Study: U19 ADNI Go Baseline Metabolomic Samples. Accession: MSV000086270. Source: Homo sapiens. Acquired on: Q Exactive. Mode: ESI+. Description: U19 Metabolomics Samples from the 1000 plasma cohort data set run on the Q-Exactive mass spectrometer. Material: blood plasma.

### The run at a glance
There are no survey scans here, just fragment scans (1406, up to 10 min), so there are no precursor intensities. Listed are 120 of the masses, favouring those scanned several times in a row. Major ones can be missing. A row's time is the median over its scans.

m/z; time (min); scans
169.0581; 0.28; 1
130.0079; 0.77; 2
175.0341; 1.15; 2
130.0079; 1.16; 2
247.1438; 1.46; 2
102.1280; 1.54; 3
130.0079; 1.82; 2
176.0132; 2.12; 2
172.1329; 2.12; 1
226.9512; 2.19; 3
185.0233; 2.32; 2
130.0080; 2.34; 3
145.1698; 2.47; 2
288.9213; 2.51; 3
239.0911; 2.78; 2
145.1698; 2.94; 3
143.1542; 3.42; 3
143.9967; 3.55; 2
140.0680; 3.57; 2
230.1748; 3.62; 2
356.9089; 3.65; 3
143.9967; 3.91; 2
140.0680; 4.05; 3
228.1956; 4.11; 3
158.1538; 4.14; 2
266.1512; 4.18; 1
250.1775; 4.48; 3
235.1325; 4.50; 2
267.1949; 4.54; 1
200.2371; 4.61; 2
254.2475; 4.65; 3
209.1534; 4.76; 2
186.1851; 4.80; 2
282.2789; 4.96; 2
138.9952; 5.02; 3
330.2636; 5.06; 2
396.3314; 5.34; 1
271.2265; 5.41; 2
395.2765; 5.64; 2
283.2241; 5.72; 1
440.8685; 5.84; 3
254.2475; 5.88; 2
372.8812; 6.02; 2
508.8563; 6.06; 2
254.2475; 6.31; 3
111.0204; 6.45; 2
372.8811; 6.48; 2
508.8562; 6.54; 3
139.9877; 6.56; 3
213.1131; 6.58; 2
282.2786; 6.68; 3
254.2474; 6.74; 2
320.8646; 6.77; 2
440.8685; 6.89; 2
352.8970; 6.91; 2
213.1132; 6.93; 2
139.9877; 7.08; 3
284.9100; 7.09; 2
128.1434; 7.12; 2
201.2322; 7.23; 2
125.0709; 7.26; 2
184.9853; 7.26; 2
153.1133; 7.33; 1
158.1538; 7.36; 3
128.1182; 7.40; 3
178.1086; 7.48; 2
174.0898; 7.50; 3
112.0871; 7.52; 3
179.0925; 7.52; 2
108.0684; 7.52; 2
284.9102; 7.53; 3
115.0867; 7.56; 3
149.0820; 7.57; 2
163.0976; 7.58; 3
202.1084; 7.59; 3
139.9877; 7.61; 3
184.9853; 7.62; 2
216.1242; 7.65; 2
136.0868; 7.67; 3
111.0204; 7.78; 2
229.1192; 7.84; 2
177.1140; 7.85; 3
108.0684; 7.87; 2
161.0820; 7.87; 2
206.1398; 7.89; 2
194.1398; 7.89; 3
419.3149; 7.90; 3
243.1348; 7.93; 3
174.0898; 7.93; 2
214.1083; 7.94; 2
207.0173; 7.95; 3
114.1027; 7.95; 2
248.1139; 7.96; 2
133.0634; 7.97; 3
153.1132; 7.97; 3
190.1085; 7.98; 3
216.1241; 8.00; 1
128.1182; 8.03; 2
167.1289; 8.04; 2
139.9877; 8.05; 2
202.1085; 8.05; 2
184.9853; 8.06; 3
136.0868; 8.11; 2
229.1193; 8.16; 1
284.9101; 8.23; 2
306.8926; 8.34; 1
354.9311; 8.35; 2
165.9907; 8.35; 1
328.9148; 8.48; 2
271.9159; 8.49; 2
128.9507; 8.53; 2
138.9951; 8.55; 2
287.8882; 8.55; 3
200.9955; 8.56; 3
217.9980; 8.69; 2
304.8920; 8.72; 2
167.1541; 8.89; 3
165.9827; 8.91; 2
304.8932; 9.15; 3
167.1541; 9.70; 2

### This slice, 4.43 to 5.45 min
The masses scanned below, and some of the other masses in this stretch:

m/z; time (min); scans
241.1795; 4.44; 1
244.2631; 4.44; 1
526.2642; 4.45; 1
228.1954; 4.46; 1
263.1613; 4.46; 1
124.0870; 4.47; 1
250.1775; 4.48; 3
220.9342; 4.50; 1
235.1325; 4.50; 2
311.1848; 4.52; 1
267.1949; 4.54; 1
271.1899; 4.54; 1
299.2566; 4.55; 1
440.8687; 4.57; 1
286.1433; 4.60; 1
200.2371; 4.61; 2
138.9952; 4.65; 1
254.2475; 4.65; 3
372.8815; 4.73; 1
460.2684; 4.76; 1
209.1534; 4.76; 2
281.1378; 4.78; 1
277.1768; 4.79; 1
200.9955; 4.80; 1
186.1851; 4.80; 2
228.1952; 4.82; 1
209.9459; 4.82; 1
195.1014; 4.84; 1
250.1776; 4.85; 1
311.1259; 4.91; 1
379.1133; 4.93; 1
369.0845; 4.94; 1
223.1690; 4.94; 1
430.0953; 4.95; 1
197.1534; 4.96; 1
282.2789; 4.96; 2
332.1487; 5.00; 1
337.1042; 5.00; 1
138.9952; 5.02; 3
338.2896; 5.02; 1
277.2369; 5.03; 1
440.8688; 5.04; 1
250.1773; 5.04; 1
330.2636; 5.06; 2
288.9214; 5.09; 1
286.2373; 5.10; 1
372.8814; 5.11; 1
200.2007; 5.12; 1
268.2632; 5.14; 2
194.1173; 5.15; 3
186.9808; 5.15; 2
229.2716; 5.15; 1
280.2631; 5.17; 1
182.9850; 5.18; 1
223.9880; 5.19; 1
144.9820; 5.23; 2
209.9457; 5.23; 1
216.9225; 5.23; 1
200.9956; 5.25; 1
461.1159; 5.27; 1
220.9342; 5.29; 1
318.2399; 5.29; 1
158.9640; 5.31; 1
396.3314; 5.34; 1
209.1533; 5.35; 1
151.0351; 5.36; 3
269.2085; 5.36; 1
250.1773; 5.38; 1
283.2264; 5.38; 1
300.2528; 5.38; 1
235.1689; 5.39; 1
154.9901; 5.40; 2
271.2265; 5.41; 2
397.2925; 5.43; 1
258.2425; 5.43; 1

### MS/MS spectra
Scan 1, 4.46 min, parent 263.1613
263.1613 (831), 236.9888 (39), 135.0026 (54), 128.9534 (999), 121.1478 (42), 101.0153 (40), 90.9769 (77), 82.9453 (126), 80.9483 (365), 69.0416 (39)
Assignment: The ion is C14H24NaO3+. Another ion of the same compound would help confirm this. Some main peaks are unassigned, so the spectrum may be mixed.

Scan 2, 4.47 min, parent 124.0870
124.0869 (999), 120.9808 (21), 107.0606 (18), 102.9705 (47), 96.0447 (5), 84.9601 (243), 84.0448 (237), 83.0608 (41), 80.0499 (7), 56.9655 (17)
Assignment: Ion formula probably C6H10N3+. This spectrum alone may not be enough to confirm it.

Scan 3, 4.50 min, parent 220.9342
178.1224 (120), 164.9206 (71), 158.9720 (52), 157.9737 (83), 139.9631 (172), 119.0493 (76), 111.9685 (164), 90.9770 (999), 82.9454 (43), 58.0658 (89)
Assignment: Likely inorganic or metal-containing ion. Estimated probability 0.80.

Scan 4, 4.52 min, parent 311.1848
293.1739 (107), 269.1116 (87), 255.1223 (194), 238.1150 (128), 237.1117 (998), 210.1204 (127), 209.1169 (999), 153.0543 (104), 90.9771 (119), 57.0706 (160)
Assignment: Ion C17H27O5+, likely [M+H]+ of C17H26O5; structure open. Estimated probability 0.80.
Peak assignments:
- 255.1223 C13H19O5+
- 237.1117 C13H17O4+
- 209.1169 C12H17O3+
- 153.0543 C8H9O3+
- 57.0706 C4H9+

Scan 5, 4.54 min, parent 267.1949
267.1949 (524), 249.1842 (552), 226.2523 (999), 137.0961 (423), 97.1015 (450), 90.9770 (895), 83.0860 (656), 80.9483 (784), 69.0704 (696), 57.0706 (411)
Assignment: Ion formula probably C16H27O3+. Estimated probability 0.77.
Peak assignments:
- 267.1949 C16H27O3+ (precursor)
- 249.1842 C16H25O2+
- 137.0961 C9H13O+
- 97.1015 C7H13+
- 83.0860 C6H11+
- 69.0704 C5H9+
- 57.0706 C4H9+

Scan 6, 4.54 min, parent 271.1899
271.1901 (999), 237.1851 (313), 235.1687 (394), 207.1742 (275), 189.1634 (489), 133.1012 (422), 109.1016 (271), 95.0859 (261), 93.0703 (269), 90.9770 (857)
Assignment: Ion C15H27O4+, likely [M+H]+ of C15H26O4; structure open. Estimated probability 0.75.
Peak assignments:
- 271.1901 C15H27O4+ (precursor)
- 235.1687 C15H23O2+
- 207.1742 C14H23O+
- 189.1634 C14H21+
- 133.1012 C10H13+
- 109.1016 C8H13+
- 95.0859 C7H11+
- 93.0703 C7H9+

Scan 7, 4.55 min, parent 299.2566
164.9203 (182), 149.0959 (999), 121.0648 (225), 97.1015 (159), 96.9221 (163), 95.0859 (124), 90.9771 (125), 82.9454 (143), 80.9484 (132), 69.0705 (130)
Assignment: Ion C18H35O3+, likely [M+H]+ of C18H34O3; structure open. Estimated probability 0.75.
Peak assignments:
- 149.0959 C10H13O+
- 121.0648 C8H9O+
- 97.1015 C7H13+
- 95.0859 C7H11+
- 69.0705 C5H9+

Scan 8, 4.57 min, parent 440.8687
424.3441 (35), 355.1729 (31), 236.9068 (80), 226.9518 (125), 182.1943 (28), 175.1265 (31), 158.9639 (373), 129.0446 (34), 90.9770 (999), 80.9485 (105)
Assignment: Likely inorganic or metal-containing ion. Estimated probability 0.80.

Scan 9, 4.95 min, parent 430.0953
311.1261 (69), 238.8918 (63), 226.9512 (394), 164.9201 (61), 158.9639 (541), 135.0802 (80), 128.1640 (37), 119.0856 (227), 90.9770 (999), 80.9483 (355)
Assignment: Small ions: 135.0802 C9H11O+, 119.0856 C9H11+.

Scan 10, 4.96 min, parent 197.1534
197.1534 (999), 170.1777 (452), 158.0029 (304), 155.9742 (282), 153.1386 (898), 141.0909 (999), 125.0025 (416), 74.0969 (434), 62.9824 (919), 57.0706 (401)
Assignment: Ion formula probably C12H21O2+. Some main peaks are unassigned, so the spectrum may be mixed.

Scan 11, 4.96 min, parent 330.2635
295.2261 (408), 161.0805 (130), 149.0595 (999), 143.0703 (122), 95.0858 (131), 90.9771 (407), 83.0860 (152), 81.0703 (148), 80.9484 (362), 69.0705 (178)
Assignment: Ion C18H36NO4+, likely [M+NH4]+ of C18H32O4; structure open. Estimated probability 0.89.
Peak assignments:
- 295.2261 C18H31O3+
- 161.0805 C7H13O4+
- 149.0595 C9H9O2+
- 143.0703 C7H11O3+
- 95.0858 C7H11+
- 83.0860 C6H11+
- 81.0703 C6H9+
- 69.0705 C5H9+

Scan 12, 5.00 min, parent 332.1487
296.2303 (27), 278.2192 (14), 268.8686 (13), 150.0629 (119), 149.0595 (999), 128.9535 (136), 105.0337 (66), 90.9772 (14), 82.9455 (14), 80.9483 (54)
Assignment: Ion formula probably C18H22NO5+. A better scan would help confirm this. Estimated probability 0.87.
Peak assignments:
- 149.0595 C9H9O2+
- 105.0337 C7H5O+

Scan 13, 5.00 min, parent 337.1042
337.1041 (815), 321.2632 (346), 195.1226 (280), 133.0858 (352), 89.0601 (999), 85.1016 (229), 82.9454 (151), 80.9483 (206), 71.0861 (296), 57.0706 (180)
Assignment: Ion formula probably C18H18NaO5+. Another ion of the same compound would help confirm this. Estimated probability 0.83.
Peak assignments:
- 337.1041 C18H18NaO5+ (precursor)
- 85.1016 C6H13+
- 71.0861 C5H11+
- 57.0706 C4H9+

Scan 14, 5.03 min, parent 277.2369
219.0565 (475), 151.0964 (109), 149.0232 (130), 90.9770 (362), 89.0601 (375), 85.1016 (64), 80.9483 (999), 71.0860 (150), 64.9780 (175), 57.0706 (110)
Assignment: The ion is C15H33O4+. Some main peaks are unassigned, so the spectrum may be mixed.

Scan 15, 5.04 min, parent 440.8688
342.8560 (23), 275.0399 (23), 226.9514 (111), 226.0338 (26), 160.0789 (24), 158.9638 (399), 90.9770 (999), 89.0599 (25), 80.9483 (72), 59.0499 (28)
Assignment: Likely inorganic or metal-containing ion. Estimated probability 0.80.

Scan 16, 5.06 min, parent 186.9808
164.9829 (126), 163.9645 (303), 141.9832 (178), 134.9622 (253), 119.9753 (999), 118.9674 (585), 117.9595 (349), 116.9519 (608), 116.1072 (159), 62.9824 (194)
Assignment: Likely inorganic or metal-containing ion. Estimated probability 0.80.

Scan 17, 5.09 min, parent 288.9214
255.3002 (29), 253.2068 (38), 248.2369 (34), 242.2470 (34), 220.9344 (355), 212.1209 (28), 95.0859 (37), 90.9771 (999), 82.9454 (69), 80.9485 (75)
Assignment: Likely inorganic or metal-containing ion. Estimated probability 0.80.

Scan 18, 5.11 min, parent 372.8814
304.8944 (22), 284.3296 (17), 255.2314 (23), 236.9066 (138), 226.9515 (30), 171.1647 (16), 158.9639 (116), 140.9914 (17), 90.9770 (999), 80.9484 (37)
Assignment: Likely inorganic or metal-containing ion. Estimated probability 0.80.

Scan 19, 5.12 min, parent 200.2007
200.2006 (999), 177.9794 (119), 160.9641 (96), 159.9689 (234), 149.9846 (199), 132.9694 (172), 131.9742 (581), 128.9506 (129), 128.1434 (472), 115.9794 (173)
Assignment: The ion is C12H26NO+. A better scan would help confirm this. Some main peaks are unassigned, so the spectrum may be mixed.

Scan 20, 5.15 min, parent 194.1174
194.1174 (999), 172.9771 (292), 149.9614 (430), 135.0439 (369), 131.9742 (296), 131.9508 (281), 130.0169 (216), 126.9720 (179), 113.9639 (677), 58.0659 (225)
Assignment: The ion is C11H16NO2+. A better scan would help confirm this. Some main peaks are unassigned, so the spectrum may be mixed.

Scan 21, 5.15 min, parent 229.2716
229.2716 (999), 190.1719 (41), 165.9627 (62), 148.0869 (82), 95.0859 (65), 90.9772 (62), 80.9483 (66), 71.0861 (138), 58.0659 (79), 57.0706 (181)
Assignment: No confident match or formula.

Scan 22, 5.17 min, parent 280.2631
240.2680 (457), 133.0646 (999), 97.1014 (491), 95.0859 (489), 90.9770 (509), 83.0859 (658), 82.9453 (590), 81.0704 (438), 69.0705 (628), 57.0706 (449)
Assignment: The ion is C18H34NO+. Estimated probability 1.00.
Peak assignments:
- 97.1014 C7H13+
- 95.0859 C7H11+
- 83.0859 C6H11+
- 81.0704 C6H9+
- 69.0705 C5H9+
- 57.0706 C4H9+

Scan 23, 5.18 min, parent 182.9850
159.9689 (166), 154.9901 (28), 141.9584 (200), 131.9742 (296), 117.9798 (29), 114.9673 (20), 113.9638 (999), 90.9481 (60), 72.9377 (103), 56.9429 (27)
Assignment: Likely inorganic or metal-containing ion. Estimated probability 0.80.

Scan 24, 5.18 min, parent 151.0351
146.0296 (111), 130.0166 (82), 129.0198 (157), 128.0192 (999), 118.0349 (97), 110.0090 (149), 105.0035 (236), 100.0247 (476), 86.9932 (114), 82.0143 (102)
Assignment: Probably not a sample metabolite as such: magnesium adduct ion, MgC5H7N2O2+. Estimated probability 0.79.

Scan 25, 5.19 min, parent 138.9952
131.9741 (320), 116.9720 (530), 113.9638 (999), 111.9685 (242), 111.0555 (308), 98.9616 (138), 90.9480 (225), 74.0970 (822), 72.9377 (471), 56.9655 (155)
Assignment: Likely inorganic or metal-containing ion. Estimated probability 0.80.

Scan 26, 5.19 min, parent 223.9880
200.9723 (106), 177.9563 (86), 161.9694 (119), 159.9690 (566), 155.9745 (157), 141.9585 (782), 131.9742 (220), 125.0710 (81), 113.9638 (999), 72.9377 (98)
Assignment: Likely inorganic or metal-containing ion. Estimated probability 0.80.

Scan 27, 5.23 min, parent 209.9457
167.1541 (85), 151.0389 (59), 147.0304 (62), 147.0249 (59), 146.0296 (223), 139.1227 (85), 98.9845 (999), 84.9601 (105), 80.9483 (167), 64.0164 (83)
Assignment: Not annotated.

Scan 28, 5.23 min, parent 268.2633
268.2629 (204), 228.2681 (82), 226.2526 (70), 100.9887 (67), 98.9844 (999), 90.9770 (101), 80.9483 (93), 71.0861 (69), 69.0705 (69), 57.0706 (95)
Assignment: Ion formula probably C17H34NO+. A better scan would help confirm this. Some main peaks are unassigned, so the spectrum may be mixed.

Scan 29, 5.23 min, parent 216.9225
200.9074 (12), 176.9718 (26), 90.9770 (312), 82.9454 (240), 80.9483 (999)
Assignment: Probably not a sample metabolite as such: salt cluster ion, C2O2ClF3Na3+. Estimated probability 0.97.

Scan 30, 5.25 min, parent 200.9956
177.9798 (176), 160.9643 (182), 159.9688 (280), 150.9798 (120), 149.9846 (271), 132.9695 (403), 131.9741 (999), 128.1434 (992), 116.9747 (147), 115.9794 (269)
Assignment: Likely inorganic or metal-containing ion. Estimated probability 0.80.

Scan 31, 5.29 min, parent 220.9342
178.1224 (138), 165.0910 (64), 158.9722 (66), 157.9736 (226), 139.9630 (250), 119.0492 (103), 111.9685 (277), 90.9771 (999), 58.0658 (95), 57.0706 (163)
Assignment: Likely inorganic or metal-containing ion. Estimated probability 0.80.

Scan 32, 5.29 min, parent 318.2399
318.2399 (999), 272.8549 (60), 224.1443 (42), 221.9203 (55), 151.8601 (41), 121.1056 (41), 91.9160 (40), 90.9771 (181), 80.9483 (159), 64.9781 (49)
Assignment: The ion is C18H33NNaO2+. Another ion of the same compound would help confirm this.

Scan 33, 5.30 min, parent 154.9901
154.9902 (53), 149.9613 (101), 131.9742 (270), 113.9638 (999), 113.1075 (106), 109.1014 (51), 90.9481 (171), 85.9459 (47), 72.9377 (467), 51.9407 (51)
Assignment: Likely inorganic or metal-containing ion. Estimated probability 0.80.

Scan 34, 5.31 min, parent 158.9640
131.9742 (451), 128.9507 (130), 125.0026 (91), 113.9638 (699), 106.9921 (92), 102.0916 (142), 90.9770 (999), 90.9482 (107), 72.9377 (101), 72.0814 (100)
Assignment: Likely salt cluster ion. Estimated probability 0.80.

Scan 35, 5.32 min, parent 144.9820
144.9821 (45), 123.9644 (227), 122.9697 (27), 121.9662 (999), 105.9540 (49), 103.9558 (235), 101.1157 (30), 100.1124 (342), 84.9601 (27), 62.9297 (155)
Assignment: Likely inorganic or metal-containing ion. Estimated probability 0.80.

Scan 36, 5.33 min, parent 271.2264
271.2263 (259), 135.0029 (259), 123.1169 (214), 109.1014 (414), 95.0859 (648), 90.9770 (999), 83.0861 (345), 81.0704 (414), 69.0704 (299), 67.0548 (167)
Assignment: Ion formula probably C16H31O3+. A better scan would help confirm this. Estimated probability 0.79.
Peak assignments:
- 271.2263 C16H31O3+ (precursor)
- 123.1169 C9H15+
- 109.1014 C8H13+
- 95.0859 C7H11+
- 83.0861 C6H11+
- 81.0704 C6H9+
- 69.0704 C5H9+
- 67.0548 C5H7+

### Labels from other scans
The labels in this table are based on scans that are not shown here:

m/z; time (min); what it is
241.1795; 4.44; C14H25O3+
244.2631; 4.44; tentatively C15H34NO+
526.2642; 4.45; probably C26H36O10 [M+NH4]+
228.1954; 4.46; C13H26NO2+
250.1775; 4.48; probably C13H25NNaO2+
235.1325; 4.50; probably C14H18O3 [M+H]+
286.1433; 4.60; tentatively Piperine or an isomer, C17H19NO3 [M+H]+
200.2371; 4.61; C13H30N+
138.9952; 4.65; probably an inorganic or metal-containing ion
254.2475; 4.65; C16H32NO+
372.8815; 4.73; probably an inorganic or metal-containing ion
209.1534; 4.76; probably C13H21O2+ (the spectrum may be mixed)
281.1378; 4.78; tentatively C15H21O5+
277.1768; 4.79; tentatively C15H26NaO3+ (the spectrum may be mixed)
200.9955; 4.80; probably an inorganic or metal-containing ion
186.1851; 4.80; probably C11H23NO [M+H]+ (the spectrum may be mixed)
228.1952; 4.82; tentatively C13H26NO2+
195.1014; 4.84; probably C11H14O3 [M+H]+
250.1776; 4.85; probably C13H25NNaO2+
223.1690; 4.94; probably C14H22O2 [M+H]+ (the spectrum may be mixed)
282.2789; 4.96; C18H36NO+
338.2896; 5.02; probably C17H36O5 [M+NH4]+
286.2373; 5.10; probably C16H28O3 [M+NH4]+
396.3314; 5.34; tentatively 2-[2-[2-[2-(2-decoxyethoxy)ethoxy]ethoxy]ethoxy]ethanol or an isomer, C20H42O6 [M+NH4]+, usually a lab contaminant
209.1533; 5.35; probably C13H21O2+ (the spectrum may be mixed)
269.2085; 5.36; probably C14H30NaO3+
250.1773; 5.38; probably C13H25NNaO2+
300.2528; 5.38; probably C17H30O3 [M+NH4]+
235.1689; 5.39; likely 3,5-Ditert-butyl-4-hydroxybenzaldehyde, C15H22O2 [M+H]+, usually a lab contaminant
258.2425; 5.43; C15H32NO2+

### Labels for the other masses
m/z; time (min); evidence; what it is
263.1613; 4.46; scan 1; probably C14H24NaO3+ (the spectrum may be mixed)
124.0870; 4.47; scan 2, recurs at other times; tentatively C6H10N3+ (perhaps background, or a peak's tail)
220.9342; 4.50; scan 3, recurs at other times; probably an inorganic or metal-containing ion (perhaps background, or a peak's tail)
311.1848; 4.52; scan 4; probably C17H26O5 [M+H]+
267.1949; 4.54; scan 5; tentatively C16H27O3+
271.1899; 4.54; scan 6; probably C15H26O4 [M+H]+
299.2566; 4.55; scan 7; probably C18H34O3 [M+H]+
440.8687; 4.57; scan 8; probably an inorganic or metal-containing ion
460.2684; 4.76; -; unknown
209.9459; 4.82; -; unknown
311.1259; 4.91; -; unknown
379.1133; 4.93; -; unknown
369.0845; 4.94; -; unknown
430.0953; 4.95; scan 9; unknown
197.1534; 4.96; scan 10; tentatively C12H21O2+ (the spectrum may be mixed)
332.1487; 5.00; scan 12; tentatively C18H22NO5+
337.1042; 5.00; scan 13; tentatively C18H18NaO5+
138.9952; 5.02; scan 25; probably an inorganic or metal-containing ion
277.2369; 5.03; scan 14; probably C15H33O4+ (the spectrum may be mixed)
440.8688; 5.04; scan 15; probably an inorganic or metal-containing ion
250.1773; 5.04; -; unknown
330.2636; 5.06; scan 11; probably C18H32O4 [M+NH4]+
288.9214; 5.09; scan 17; probably an inorganic or metal-containing ion
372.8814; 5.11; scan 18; probably an inorganic or metal-containing ion
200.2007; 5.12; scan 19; probably C12H26NO+ (the spectrum may be mixed)
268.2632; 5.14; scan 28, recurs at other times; tentatively C17H34NO+ (the spectrum may be mixed) (perhaps background, or a peak's tail)
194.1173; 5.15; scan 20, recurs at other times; probably C11H16NO2+ (the spectrum may be mixed) (perhaps background, or a peak's tail)
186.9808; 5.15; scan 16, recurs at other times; probably an inorganic or metal-containing ion (perhaps background, or a peak's tail)
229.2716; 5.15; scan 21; unknown
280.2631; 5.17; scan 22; C18H34NO+
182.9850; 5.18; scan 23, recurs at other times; probably an inorganic or metal-containing ion (perhaps background, or a peak's tail)
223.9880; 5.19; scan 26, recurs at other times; probably an inorganic or metal-containing ion (perhaps background, or a peak's tail)
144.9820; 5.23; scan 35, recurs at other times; probably an inorganic or metal-containing ion (perhaps background, or a peak's tail)
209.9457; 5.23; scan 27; unknown
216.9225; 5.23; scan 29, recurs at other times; probably a salt cluster ion (perhaps background, or a peak's tail)
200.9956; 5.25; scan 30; probably an inorganic or metal-containing ion
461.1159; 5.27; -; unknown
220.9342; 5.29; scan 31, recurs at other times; probably an inorganic or metal-containing ion (perhaps background, or a peak's tail)
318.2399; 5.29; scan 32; probably C18H33NNaO2+
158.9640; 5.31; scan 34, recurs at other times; probably a salt cluster ion (perhaps background, or a peak's tail)
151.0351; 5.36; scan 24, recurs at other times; probably a magnesium adduct ion (perhaps background, or a peak's tail)
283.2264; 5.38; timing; probably [M+H]+ of the molecule that gives 300.2528 (C17H30O3)
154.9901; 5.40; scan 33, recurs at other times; probably an inorganic or metal-containing ion (perhaps background, or a peak's tail)
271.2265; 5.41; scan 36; tentatively C16H31O3+
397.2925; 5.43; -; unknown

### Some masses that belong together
- At 5.38 min, 2 masses probably come from one molecule, C17H30O3: 300.2528 [M+NH4]+ and 283.2264 [M+H]+.